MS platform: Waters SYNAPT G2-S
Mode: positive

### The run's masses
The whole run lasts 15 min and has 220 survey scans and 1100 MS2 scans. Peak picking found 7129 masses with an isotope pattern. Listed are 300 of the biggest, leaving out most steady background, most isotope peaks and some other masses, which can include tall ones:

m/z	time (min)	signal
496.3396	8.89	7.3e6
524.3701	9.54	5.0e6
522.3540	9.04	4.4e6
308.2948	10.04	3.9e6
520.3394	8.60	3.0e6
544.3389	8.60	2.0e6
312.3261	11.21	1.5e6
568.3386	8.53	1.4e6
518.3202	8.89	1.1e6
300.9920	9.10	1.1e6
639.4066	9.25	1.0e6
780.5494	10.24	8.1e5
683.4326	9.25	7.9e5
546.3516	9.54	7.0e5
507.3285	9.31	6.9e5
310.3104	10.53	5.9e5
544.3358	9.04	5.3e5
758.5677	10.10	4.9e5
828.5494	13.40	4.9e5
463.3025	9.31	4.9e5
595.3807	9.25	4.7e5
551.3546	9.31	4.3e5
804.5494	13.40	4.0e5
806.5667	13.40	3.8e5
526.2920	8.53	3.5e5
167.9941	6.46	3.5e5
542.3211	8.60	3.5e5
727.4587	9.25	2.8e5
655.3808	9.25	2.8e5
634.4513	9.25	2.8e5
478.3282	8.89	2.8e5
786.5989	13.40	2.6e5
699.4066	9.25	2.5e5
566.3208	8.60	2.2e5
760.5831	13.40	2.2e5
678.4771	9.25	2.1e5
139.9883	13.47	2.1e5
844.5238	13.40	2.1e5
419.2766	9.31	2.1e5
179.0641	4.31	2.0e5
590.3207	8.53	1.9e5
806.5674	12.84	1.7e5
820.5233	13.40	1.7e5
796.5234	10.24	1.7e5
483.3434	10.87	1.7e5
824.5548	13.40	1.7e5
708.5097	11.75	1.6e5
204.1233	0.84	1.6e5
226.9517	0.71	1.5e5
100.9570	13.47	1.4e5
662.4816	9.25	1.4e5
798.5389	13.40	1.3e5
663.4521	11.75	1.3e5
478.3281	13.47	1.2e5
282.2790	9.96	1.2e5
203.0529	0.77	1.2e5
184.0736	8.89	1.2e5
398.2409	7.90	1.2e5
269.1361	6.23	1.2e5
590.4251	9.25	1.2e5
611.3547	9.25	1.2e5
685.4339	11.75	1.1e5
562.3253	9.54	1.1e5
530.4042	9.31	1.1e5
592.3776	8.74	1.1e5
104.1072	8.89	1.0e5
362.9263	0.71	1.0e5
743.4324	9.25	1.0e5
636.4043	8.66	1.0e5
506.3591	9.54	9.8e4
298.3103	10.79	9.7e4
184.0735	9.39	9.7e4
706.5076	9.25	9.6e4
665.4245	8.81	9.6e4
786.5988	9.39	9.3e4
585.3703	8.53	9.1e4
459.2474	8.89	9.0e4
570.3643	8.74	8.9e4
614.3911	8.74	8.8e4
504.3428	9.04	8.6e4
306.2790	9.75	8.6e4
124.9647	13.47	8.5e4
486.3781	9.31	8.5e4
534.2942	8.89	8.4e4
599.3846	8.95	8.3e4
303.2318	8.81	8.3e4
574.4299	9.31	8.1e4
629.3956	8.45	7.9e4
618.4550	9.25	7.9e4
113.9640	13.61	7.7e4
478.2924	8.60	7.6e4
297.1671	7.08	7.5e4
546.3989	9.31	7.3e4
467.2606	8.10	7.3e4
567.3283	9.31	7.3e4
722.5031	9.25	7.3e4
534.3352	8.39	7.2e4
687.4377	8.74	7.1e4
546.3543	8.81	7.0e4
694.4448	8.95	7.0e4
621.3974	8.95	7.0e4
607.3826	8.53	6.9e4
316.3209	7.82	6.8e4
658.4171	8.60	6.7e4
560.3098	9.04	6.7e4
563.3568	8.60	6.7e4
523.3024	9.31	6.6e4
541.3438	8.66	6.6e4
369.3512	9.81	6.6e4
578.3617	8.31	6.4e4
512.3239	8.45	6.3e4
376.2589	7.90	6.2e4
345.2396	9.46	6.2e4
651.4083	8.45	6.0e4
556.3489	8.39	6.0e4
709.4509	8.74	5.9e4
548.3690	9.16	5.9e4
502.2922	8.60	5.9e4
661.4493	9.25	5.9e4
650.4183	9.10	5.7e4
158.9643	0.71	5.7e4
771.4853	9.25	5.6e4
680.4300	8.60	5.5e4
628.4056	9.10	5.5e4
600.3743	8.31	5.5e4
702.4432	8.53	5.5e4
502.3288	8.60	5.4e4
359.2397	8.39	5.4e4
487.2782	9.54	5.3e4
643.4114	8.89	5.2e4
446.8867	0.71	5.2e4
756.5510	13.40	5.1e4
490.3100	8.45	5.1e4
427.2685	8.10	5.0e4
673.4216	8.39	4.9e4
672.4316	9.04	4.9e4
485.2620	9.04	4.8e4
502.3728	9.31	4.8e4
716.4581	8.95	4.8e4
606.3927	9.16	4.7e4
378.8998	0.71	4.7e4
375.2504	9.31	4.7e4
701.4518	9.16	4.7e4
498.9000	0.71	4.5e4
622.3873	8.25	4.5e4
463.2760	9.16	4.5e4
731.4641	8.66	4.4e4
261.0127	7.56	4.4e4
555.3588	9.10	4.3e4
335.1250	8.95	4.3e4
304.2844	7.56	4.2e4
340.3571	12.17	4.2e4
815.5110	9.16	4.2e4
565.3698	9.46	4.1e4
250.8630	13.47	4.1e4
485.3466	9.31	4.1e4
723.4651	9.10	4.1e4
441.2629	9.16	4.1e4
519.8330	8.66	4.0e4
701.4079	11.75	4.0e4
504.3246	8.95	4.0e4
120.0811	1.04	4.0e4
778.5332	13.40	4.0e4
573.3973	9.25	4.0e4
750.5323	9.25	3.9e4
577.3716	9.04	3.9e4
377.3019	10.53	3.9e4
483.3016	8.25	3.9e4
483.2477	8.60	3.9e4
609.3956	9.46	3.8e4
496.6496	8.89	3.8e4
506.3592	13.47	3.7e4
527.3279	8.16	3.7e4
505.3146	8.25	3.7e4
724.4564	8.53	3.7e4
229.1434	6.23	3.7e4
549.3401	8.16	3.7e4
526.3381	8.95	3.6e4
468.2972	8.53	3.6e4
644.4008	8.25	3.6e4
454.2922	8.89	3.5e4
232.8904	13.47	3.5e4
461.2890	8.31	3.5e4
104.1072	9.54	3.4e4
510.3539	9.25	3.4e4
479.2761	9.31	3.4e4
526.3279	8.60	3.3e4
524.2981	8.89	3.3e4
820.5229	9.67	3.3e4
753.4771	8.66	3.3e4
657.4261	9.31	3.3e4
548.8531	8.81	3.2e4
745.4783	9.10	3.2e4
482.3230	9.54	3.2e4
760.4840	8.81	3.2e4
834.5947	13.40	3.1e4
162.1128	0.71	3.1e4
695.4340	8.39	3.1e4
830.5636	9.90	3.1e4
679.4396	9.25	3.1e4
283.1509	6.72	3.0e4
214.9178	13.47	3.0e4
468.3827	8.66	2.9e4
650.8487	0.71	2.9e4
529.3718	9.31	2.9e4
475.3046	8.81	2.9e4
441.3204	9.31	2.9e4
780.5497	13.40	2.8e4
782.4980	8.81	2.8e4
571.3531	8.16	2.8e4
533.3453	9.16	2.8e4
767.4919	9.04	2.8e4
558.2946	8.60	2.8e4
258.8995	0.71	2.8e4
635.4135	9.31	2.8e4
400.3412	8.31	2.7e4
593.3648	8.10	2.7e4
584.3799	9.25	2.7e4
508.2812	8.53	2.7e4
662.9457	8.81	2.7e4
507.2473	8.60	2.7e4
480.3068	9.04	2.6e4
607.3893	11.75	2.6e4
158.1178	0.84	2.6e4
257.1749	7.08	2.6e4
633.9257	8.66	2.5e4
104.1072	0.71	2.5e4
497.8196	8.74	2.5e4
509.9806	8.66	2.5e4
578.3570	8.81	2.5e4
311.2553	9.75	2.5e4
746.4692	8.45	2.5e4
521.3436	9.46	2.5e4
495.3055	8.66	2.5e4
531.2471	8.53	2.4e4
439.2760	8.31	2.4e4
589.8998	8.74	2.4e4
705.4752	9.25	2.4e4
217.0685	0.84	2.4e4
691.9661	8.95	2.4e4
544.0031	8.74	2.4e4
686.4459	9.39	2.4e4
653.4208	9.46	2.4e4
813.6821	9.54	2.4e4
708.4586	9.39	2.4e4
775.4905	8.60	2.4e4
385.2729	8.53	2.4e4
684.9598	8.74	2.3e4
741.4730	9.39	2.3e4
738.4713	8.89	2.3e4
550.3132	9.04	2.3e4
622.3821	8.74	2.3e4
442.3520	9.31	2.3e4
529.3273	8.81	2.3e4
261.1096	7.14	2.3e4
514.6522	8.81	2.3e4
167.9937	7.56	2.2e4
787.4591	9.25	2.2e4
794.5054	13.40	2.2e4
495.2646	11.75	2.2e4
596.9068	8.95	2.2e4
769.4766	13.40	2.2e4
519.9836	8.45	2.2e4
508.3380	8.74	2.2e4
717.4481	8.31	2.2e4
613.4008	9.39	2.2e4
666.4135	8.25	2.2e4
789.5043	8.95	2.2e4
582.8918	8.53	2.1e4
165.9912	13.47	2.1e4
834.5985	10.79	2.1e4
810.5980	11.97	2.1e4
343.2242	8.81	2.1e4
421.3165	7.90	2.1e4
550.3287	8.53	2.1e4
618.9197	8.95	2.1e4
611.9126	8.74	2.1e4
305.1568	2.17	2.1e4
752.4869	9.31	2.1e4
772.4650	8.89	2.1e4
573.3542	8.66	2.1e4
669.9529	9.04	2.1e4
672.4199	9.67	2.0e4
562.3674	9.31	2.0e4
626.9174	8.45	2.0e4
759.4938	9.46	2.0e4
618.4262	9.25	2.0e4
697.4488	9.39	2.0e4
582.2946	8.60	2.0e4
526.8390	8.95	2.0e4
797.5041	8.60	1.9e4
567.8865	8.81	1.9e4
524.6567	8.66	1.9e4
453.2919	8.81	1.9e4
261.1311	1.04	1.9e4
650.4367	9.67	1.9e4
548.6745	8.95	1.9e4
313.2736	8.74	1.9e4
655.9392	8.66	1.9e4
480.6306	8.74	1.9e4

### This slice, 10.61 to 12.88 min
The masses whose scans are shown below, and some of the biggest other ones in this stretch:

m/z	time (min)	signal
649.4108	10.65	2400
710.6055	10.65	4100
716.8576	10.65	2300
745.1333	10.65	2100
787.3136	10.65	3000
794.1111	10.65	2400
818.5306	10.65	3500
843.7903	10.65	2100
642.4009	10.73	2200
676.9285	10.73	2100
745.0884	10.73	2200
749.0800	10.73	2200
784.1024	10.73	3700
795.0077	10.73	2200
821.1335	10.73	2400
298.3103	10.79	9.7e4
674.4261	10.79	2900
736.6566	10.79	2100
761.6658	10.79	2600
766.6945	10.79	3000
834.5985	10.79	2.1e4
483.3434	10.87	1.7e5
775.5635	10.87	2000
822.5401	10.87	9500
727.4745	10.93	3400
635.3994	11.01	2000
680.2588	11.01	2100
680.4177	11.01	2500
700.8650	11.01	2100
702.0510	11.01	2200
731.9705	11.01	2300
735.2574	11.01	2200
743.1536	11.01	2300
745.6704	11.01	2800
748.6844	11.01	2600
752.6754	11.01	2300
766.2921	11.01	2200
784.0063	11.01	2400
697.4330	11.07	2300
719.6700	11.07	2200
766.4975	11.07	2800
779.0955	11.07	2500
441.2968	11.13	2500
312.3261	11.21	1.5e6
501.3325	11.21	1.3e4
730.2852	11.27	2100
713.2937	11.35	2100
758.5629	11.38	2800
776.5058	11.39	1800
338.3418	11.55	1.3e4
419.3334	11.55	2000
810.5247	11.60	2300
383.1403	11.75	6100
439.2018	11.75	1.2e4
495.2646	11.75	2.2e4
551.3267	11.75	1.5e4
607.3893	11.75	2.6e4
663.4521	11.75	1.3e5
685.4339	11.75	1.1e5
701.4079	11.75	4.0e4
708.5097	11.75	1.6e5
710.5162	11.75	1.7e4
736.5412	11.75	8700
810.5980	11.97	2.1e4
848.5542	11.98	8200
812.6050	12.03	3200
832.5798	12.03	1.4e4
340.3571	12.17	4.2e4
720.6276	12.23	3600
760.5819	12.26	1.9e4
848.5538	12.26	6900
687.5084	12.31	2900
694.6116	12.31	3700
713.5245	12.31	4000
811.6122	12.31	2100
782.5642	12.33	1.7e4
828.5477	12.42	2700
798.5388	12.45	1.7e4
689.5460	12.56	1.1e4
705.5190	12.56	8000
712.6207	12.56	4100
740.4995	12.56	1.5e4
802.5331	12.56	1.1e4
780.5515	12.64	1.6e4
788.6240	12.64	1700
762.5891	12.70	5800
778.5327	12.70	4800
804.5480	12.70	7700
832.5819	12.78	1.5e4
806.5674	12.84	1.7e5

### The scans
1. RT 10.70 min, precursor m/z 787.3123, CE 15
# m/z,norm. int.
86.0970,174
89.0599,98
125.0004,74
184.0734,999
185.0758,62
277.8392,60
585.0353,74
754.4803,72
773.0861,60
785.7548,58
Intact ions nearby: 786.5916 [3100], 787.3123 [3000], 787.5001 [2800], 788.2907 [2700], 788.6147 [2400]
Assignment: Unassigned. The spectrum may be mixed.

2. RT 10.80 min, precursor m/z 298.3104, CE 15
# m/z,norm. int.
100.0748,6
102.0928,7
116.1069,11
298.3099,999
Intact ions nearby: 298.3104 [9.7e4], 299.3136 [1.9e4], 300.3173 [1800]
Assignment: Ion formula C19H40NO+; adduct and structure open.
Ranked candidates for C19H39NO [M+H]+: 0.07 N,N-dimethylheptadecanamide, CCCCCCCCCCCCCCCCC(=O)N(C)C; 0.05 N-ethylheptadecanamide, CCCCCCCCCCCCCCCCC(=O)NCC; 0.88 none of these
Peak formulas, by exact mass: 298.3099 C19H40NO+ (precursor); 116.1069 C6H14NO+ loss of C13H26; 100.0748 C5H10NO+ loss of C14H30

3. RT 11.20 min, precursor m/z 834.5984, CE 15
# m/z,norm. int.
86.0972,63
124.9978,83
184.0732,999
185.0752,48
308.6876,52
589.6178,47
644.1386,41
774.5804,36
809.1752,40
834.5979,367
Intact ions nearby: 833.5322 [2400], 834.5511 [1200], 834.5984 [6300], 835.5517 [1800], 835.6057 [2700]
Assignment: Likely formula C48H84NO8P ([M+H]+, ion C48H85NO8P+). Class: Glycerophospholipids. The spectrum may be mixed.
Peak formulas, by exact mass: 834.5979 C48H85NO8P+ (precursor); 184.0732 C5H15NO4P+; 86.0972 C5H12N+

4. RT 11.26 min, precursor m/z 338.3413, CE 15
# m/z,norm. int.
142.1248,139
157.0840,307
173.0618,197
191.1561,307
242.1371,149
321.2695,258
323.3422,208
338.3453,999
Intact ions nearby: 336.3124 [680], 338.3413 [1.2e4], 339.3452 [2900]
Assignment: Ion formula C22H44NO+; adduct and structure open. This scan alone may not settle the call. Much of the strong signal is not assigned to this ion.

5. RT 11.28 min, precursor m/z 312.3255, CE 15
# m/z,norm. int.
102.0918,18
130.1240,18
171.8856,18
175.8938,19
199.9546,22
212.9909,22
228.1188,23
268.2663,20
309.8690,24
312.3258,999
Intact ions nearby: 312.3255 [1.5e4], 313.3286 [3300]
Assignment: Ion formula C20H42NO+; adduct and structure open. This scan alone may not settle the call.

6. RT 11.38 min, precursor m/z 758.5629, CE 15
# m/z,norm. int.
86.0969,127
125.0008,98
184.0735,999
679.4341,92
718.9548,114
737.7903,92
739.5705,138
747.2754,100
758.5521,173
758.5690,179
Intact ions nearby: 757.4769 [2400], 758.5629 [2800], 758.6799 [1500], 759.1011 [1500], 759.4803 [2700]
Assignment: Likely formula C42H80NO8P ([M+H]+, ion C42H81NO8P+). The spectrum may be mixed.
Peak formulas, by exact mass: 758.5690 C42H81NO8P+ (precursor); 184.0735 C5H15NO4P+; 125.0008 C2H6O4P+; 86.0969 C5H12N+

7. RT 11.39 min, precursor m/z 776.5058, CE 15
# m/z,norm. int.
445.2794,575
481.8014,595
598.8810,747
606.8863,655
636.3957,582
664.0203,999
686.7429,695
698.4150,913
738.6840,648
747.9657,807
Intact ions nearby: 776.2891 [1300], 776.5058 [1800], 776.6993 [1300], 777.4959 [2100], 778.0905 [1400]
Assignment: Ion formula probably C44H73NO8P+. What was isolated is the M+2 isotope of that ion. The spectrum may be mixed.

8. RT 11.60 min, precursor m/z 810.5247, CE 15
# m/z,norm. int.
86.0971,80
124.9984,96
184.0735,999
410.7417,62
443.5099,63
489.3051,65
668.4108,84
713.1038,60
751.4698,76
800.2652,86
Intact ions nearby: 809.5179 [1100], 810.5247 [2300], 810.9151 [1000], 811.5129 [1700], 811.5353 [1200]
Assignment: Ion formula C44H77NO10P+; adduct and structure open. Class: Glycerophospholipids.
Peak formulas, by exact mass: 184.0735 C5H15NO4P+; 86.0971 C5H12N+

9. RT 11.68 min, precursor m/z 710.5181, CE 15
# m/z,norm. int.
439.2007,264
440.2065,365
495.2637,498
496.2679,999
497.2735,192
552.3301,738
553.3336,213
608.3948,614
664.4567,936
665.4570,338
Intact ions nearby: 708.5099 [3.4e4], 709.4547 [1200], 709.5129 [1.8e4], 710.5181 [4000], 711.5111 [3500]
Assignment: Candidate ion formulas, none certain: C40H72NO9+ 0.16. The spectrum may be mixed.

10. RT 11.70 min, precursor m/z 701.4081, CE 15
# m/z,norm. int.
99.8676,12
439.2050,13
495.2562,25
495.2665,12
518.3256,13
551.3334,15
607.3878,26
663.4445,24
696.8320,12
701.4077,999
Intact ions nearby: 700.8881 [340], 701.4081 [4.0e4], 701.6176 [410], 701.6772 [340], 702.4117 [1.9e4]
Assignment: Ion formula probably C42H63KO4P+. This ion alone may not settle the call.

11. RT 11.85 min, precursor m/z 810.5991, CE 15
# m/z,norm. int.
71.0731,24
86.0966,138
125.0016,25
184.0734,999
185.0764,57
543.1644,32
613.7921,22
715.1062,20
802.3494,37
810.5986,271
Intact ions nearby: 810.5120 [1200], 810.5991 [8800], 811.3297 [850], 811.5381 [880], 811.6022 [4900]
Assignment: Lipid PC 38:4 (C46H84NO8P, [M+H]+); chains and positions are not fixed. This scan alone may not settle the call. The spectrum may be mixed.
Peak formulas, by exact mass: 810.5986 C46H85NO8P+ (precursor); 184.0734 C5H15NO4P+; 86.0966 C5H12N+

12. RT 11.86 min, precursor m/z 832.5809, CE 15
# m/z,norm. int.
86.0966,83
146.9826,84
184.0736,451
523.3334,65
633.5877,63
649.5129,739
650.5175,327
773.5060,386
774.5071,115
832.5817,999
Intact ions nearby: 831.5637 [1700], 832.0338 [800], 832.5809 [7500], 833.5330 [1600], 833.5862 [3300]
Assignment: Comes out with scan 11, and the two masses fit one molecule, C46H84NO8P, as [M+H]+ there and [M+Na]+ here. That would make the ion C46H84NNaO8P+.
Peak formulas, by exact mass: 832.5817 C46H84NNaO8P+ (precursor); 773.5060 C43H75NaO8P+ loss of C3H9N; 146.9826 C2H5NaO4P+; 86.0966 C5H12N+

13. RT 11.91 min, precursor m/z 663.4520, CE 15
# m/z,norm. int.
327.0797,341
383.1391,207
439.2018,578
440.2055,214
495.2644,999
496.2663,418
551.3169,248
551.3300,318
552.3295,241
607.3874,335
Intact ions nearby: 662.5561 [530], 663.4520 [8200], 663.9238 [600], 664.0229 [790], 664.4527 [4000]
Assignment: This mass peaks at the same time as that of scan 10, and the two masses fit one molecule, C42H63O4P, as [M+K]+ there and [M+H]+ here. Likely Tris(2,4-di-tert-butylphenyl)phosphate, CC(C)(C)c1ccc(OP(=O)(Oc2ccc(C(C)(C)C)cc2C(C)(C)C)Oc2ccc(C(C)(C)C)cc2C(C)(C)C)c(C(C)(C)C)c1 (C42H63O4P, [M+H]+). Class: Organic phosphoric acids and derivatives. The spectrum may be mixed.
Ranked candidates for C42H63O4P [M+H]+: 0.80 Tris(2,4-di-tert-butylphenyl)phosphate, CC(C)(C)c1ccc(OP(=O)(Oc2ccc(C(C)(C)C)cc2C(C)(C)C)Oc2ccc(C(C)(C)C)cc2C(C)(C)C)c(C(C)(C)C)c1; 0.20 none of these
Peak formulas, by exact mass: 551.3300 C34H48O4P+ loss of C8H16; 495.2644 C30H40O4P+ loss of C12H24; 439.2018 C26H32O4P+; 383.1391 C22H24O4P+

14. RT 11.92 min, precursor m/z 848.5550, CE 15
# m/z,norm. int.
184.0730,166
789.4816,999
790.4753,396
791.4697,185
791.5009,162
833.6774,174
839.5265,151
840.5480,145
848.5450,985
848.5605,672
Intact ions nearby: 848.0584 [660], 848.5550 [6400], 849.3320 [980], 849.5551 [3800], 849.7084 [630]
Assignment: Probably PC 38:4, C46H84NO8P, as [M+K]+. This ion alone may not settle the call. The spectrum may be mixed.
Peak formulas, by exact mass: 848.5605 C46H84KNO8P+ (precursor); 791.5009 C43H77KO8P+ loss of C3H7N; 790.4753 C42H74KNO8P+ loss of C4H10; 789.4816 C43H75KO8P+ loss of C3H9N

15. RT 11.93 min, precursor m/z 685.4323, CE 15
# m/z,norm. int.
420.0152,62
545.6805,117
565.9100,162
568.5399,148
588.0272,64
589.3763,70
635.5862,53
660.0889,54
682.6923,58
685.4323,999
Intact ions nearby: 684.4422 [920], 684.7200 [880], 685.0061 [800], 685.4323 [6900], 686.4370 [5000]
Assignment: Elutes with scan 13, and together they fit one molecule, C42H63O4P, as [M+H]+ there and [M+Na]+ here. The ion is then C42H63NaO4P+.

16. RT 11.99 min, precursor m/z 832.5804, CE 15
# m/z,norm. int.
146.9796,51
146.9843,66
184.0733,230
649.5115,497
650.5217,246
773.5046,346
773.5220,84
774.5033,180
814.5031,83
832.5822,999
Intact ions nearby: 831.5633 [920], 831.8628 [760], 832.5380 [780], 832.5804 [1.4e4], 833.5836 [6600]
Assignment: Appears at about the same time as scan 11, and together they fit one molecule, C46H84NO8P, as [M+H]+ there and [M+Na]+ here. Probably PC 38:4, C46H84NO8P, as [M+Na]+. This ion alone may not settle the call. The spectrum may be mixed.
Peak formulas, by exact mass: 832.5822 C46H84NNaO8P+ (precursor); 774.5033 C42H74NNaO8P+ loss of C4H10; 650.5217 C37H74NNaO4P+ loss of C9H10O4; 146.9843 C4H4O4P+

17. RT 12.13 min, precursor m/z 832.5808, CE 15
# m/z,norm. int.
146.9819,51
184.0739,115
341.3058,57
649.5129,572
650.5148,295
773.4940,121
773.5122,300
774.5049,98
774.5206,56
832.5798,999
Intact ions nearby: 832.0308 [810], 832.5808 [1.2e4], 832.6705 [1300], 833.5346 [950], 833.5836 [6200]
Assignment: This mass peaks at the same time as that of scan 11, and together they fit one molecule, C46H84NO8P, as [M+H]+ there and [M+Na]+ here. Probably PC 38:4, C46H84NO8P, as [M+Na]+. The spectrum may be mixed.
Peak formulas, by exact mass: 832.5798 C46H84NNaO8P+ (precursor); 774.5049 C42H74NNaO8P+ loss of C4H10; 773.5122 C43H75NaO8P+ loss of C3H9N; 341.3058 C21H41O3+; 146.9819 C2H5NaO4P+

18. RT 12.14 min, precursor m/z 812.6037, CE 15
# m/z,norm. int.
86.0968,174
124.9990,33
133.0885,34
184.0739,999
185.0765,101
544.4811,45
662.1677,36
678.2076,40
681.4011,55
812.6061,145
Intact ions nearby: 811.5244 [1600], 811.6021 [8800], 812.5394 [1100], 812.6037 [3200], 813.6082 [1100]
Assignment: Probably PC 38:4, C46H84NO8P, as [M+H]+. What was isolated is the M+2 isotope of that ion. The spectrum may be mixed.

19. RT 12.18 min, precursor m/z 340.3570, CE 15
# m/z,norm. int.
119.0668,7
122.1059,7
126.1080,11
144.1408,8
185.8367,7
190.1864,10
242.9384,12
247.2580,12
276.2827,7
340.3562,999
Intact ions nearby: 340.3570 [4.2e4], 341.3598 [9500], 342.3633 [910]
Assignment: Ion formula C22H46NO+; adduct and structure open. This scan alone may not settle the call.

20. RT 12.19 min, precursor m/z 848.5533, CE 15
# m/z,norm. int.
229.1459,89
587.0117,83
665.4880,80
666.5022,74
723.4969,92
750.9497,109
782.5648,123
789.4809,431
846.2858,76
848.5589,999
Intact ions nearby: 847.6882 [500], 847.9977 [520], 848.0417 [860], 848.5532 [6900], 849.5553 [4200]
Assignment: Ion formula C46H84KNO8P+; adduct and structure open. This ion alone may not settle the call. The spectrum may be mixed.

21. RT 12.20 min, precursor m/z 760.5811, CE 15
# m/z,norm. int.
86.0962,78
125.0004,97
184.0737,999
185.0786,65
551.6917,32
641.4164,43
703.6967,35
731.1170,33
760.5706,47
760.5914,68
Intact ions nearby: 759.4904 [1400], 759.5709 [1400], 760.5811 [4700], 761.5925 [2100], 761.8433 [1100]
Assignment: Likely formula C42H82NO8P ([M+H]+, ion C42H83NO8P+). Class: Glycerophospholipids. This scan alone may not settle the call. The spectrum may be mixed.
Peak formulas, by exact mass: 760.5914 C42H83NO8P+ (precursor); 184.0737 C5H15NO4P+; 125.0004 C2H6O4P+; 86.0962 C5H12N+

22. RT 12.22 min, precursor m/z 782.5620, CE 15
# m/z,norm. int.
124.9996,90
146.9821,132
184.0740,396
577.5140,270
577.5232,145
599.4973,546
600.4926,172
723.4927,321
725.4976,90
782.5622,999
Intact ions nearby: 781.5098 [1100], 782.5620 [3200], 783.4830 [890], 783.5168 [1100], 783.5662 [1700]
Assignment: Likely formula C42H82NO8P ([M+Na]+, ion C42H82NNaO8P+). Class: Glycerophospholipids. The spectrum may be mixed.
Peak formulas, by exact mass: 782.5622 C42H82NNaO8P+ (precursor); 723.4927 C39H73NaO8P+ loss of C3H9N; 146.9821 C2H5NaO4P+

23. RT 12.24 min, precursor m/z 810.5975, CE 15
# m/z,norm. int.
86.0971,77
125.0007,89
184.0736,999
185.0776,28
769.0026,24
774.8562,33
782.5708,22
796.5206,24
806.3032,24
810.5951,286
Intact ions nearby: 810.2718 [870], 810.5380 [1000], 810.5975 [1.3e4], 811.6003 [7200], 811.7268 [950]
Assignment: Likely formula C46H84NO8P ([M+H]+, ion C46H85NO8P+). Class: Glycerophospholipids. This scan alone may not settle the call. The spectrum may be mixed.
Peak formulas, by exact mass: 810.5951 C46H85NO8P+ (precursor); 184.0736 C5H15NO4P+; 125.0007 C2H6O4P+; 86.0971 C5H12N+

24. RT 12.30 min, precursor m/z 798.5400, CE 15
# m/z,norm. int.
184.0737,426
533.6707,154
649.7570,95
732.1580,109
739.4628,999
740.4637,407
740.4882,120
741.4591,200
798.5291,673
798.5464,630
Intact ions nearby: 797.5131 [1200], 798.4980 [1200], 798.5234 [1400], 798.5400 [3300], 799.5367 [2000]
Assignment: Ion formula probably C42H82KNO8P+. This ion alone may not settle the call. The spectrum may be mixed.

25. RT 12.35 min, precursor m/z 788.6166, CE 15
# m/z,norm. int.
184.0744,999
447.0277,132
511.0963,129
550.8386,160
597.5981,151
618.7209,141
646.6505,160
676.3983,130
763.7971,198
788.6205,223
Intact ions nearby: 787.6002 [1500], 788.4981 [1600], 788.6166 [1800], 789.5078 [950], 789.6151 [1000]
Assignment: Likely formula C44H86NO8P ([M+H]+, ion C44H87NO8P+). Class: Glycerophospholipids. The spectrum may be mixed.
Peak formulas, by exact mass: 788.6205 C44H87NO8P+ (precursor); 646.6505 C43H84NO2+ loss of CH3O6P; 597.5981 C42H77O+; 184.0744 C5H15NO4P+

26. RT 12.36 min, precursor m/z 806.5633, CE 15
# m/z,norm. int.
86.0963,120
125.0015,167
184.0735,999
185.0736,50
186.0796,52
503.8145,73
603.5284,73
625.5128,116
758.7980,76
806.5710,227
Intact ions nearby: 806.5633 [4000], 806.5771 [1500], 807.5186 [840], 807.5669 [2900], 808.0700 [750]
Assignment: Likely formula C46H80NO8P ([M+H]+, ion C46H81NO8P+). Class: Glycerophospholipids. The spectrum may be mixed.
Peak formulas, by exact mass: 806.5710 C46H81NO8P+ (precursor); 184.0735 C5H15NO4P+; 86.0963 C5H12N+

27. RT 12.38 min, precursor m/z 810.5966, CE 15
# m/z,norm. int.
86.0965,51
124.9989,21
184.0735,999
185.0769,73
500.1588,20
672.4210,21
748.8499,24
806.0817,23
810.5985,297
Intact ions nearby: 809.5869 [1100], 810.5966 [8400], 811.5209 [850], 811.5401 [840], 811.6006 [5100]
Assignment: Likely formula C46H84NO8P ([M+H]+, ion C46H85NO8P+). Class: Glycerophospholipids. This scan alone may not settle the call. The spectrum may be mixed.
Peak formulas, by exact mass: 810.5985 C46H85NO8P+ (precursor); 184.0735 C5H15NO4P+; 86.0965 C5H12N+

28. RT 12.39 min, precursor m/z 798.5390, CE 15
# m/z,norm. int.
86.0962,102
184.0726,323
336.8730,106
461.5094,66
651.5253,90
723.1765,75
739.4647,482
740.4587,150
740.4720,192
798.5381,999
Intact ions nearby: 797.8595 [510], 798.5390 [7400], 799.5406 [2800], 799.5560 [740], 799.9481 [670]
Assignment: Probably PC 34:1, C42H82NO8P, as [M+K]+. This ion alone may not settle the call. The spectrum may be mixed.
Peak formulas, by exact mass: 798.5381 C42H82KNO8P+ (precursor); 740.4587 C38H72KNO8P+ loss of C4H10; 739.4647 C39H73KO8P+ loss of C3H9N; 461.5094 C33H65+; 86.0962 C5H12N+

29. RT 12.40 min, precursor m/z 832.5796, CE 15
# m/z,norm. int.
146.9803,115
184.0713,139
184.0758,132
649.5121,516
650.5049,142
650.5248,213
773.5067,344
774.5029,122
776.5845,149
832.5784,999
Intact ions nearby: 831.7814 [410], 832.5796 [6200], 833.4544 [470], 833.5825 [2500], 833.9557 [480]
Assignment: This mass peaks at the same time as that of scan 11, and together they fit one molecule, C46H84NO8P, as [M+H]+ there and [M+Na]+ here. That would make the ion C46H84NNaO8P+.
Peak formulas, by exact mass: 832.5784 C46H84NNaO8P+ (precursor); 774.5029 C42H74NNaO8P+ loss of C4H10; 773.5067 C43H75NaO8P+ loss of C3H9N; 184.0758 C12H10NO+

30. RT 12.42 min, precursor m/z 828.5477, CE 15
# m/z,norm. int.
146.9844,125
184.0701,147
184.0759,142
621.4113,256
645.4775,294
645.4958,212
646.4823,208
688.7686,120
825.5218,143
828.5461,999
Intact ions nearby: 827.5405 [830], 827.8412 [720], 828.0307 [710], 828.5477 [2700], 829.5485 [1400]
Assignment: Ion formula probably C46H80NNaO8P+. This scan alone may not settle the call. The spectrum may be mixed.

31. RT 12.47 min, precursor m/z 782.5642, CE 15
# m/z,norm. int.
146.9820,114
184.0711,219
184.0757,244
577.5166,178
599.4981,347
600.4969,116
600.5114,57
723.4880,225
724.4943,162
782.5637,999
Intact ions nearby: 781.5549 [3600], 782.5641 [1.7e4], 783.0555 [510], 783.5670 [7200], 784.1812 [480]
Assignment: Likely formula C42H82NO8P ([M+Na]+, ion C42H82NNaO8P+). Class: Glycerophospholipids.
Peak formulas, by exact mass: 782.5637 C42H82NNaO8P+ (precursor); 724.4943 C38H72NNaO8P+ loss of C4H10; 600.4969 C36H67NNaO4+ loss of C6H15O4P; 184.0757 C12H10NO+; 146.9820 C2H5NaO4P+

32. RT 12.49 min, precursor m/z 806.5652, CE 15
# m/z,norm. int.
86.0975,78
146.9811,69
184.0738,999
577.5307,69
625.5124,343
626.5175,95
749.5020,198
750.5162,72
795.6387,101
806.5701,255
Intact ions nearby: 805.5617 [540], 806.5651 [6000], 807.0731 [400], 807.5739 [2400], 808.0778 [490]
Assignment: Likely formula C46H80NO8P ([M+H]+, ion C46H81NO8P+). Class: Glycerophospholipids.
Peak formulas, by exact mass: 806.5701 C46H81NO8P+ (precursor); 749.5020 C42H72NO8P+•; 577.5307 C34H74O4P+; 184.0738 C5H15NO4P+; 86.0975 C5H12N+

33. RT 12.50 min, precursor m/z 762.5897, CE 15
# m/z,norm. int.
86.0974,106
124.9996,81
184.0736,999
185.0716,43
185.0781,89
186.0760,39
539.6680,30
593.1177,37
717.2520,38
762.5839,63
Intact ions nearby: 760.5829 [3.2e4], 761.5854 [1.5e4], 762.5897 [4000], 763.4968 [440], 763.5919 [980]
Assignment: Probably PC 34:1, C42H82NO8P, as [M+H]+. What was isolated is the M+2 isotope of that ion. The spectrum may be mixed.

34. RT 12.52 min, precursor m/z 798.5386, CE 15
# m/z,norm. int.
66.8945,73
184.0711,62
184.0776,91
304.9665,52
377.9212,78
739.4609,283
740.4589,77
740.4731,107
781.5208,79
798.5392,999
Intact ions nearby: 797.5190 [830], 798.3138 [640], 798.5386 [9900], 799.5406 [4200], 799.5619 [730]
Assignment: Ion formula probably C42H82KNO8P+. This ion alone may not settle the call. The spectrum may be mixed.

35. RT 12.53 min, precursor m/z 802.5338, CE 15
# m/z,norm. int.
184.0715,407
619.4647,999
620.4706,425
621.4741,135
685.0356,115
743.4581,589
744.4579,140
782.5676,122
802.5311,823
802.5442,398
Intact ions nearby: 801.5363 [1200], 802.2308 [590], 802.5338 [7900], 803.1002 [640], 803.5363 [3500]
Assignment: Probably PC O-36:6;O, C44H78NO8P, as [M+Na]+. The spectrum may be mixed.
Peak formulas, by exact mass: 802.5442 C44H78NNaO8P+ (precursor); 802.5311 C44H78NNaO8P+ (precursor); 744.4579 C40H68NNaO8P+ loss of C4H10; 743.4581 C41H69NaO8P+ loss of C3H9N

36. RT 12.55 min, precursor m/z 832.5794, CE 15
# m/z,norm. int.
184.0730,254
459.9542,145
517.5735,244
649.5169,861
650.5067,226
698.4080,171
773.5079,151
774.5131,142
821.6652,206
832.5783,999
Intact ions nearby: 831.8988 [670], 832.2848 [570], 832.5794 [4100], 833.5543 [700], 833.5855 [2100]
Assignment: A weak lead: PC O-38:5;O, C46H84NO8P, [M+Na]+. This scan alone may not settle the call. The spectrum may be mixed.
Peak formulas, by exact mass: 832.5783 C46H84NNaO8P+ (precursor); 774.5131 C43H76NaO8P+•; 773.5079 C43H75NaO8P+ loss of C3H9N; 517.5735 C37H73+

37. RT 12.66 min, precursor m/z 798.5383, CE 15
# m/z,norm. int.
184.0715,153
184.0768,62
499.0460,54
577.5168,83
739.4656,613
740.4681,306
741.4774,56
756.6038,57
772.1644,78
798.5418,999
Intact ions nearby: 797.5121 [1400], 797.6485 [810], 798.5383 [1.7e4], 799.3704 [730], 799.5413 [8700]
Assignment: A weak lead: PC 34:1, C42H82NO8P, [M+K]+. This ion alone may not settle the call.
Peak formulas, by exact mass: 798.5418 C42H82KNO8P+ (precursor); 739.4656 C39H73KO8P+ loss of C3H9N; 577.5168 C37H69O4+; 184.0768 C12H10NO+

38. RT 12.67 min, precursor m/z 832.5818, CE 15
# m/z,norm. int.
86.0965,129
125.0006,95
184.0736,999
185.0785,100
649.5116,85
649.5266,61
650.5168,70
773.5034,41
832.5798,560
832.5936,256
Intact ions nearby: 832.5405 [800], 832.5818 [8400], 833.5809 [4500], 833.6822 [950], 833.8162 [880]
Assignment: Likely formula C48H82NO8P ([M+H]+, ion C48H83NO8P+). Class: Glycerophospholipids. This scan alone may not settle the call. The spectrum may be mixed.
Peak formulas, by exact mass: 832.5936 C48H83NO8P+ (precursor); 832.5798 C48H83NO8P+ (precursor); 184.0736 C5H15NO4P+; 125.0006 C2H6O4P+; 86.0965 C5H12N+

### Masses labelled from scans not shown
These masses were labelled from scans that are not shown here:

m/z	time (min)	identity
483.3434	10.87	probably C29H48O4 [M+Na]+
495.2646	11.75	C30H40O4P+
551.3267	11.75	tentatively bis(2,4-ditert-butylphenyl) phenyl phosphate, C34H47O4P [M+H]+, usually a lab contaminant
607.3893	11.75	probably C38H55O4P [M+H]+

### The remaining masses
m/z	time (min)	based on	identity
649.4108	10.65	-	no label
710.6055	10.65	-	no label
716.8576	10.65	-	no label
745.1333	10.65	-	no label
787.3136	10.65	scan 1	no label
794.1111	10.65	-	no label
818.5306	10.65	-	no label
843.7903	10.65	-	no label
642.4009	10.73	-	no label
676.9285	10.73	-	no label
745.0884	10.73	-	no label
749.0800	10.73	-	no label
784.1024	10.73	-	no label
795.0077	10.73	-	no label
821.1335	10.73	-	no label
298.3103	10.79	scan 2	C19H40NO+
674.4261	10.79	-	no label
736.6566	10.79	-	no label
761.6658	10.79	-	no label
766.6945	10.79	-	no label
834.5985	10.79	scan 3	probably C48H84NO8P [M+H]+ (the spectrum may be mixed)
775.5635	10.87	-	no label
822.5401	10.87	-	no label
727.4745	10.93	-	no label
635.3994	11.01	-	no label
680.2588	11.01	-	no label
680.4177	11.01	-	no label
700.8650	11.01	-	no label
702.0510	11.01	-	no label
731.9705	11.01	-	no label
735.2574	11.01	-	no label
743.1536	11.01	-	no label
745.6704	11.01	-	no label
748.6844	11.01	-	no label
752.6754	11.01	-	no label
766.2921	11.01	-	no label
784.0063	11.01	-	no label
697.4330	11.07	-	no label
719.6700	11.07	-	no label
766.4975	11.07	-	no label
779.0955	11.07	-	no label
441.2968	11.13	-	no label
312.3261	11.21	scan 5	probably C20H42NO+
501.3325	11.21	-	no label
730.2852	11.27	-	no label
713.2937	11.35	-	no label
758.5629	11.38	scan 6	probably C42H80NO8P [M+H]+ (the spectrum may be mixed)
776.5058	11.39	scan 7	perhaps an isotope peak of C44H73NO8P+
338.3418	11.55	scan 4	probably C22H44NO+ (the spectrum may be mixed)
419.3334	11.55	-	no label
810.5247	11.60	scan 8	C44H77NO10P+
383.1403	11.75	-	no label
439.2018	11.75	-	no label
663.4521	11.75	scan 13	likely Tris(2,4-di-tert-butylphenyl)phosphate, C42H63O4P [M+H]+ (the spectrum may be mixed), usually a lab contaminant
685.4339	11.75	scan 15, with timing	probably [M+Na]+ of the molecule that gives 663.4521 (likely Tris(2,4-di-tert-butylphenyl)phosphate), usually a lab contaminant
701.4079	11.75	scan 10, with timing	probably [M+K]+ of the molecule that gives 663.4521 (likely Tris(2,4-di-tert-butylphenyl)phosphate), usually a lab contaminant
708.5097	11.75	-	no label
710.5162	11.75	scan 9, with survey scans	probably an isotope peak of 708.5097
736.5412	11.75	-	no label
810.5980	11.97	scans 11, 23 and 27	likely PC 38:4, C46H84NO8P [M+H]+ (the spectrum may be mixed)
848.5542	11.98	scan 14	likely PC 38:4, C46H84NO8P [M+K]+ (the spectrum may be mixed)
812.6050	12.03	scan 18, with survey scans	probably an isotope peak of 810.5980
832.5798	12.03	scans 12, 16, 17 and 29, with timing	probably [M+Na]+ of the molecule that gives 810.5980 (likely PC 38:4)
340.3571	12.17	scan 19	probably C22H46NO+
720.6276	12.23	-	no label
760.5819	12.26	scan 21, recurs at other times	probably C42H82NO8P [M+H]+ (the spectrum may be mixed) (perhaps background, or a peak's tail)
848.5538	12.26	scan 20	probably C46H84KNO8P+ (the spectrum may be mixed)
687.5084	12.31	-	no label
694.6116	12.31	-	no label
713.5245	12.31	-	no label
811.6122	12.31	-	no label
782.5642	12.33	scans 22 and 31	probably C42H82NO8P [M+Na]+ (the spectrum may be mixed)
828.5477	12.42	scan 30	tentatively C46H80NNaO8P+ (the spectrum may be mixed)
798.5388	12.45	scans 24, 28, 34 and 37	likely PC 34:1, C42H82NO8P [M+K]+ (the spectrum may be mixed)
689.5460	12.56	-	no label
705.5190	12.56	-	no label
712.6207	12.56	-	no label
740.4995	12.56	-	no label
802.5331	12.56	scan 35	likely PC O-36:6;O, C44H78NO8P [M+Na]+ (the spectrum may be mixed)
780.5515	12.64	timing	probably [M+H]+ of the molecule that gives 802.5331 (likely PC O-36:6;O)
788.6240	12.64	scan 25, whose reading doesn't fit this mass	no label
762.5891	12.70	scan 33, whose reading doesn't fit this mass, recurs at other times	no label (perhaps background, or a peak's tail)
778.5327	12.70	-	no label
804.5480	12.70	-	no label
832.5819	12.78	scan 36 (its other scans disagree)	tentatively PC O-38:5;O, C46H84NO8P [M+Na]+ (the spectrum may be mixed)
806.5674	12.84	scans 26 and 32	probably C46H80NO8P [M+H]+ (the spectrum may be mixed)

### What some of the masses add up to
- At 11.75 min, 3 masses probably come from one molecule, likely Tris(2,4-di-tert-butylphenyl)phosphate (C42H63O4P), usually a lab contaminant: 663.4521 [M+H]+, 685.4339 [M+Na]+ and 701.4079 [M+K]+.
- At 11.97 min, 2 masses probably come from one molecule, likely PC 38:4 (C46H84NO8P): 810.5980 [M+H]+ and 832.5798 [M+Na]+.
- At 12.56 min, 2 masses probably come from one molecule, likely PC O-36:6;O (C44H78NO8P): 802.5331 [M+Na]+ and 780.5515 [M+H]+.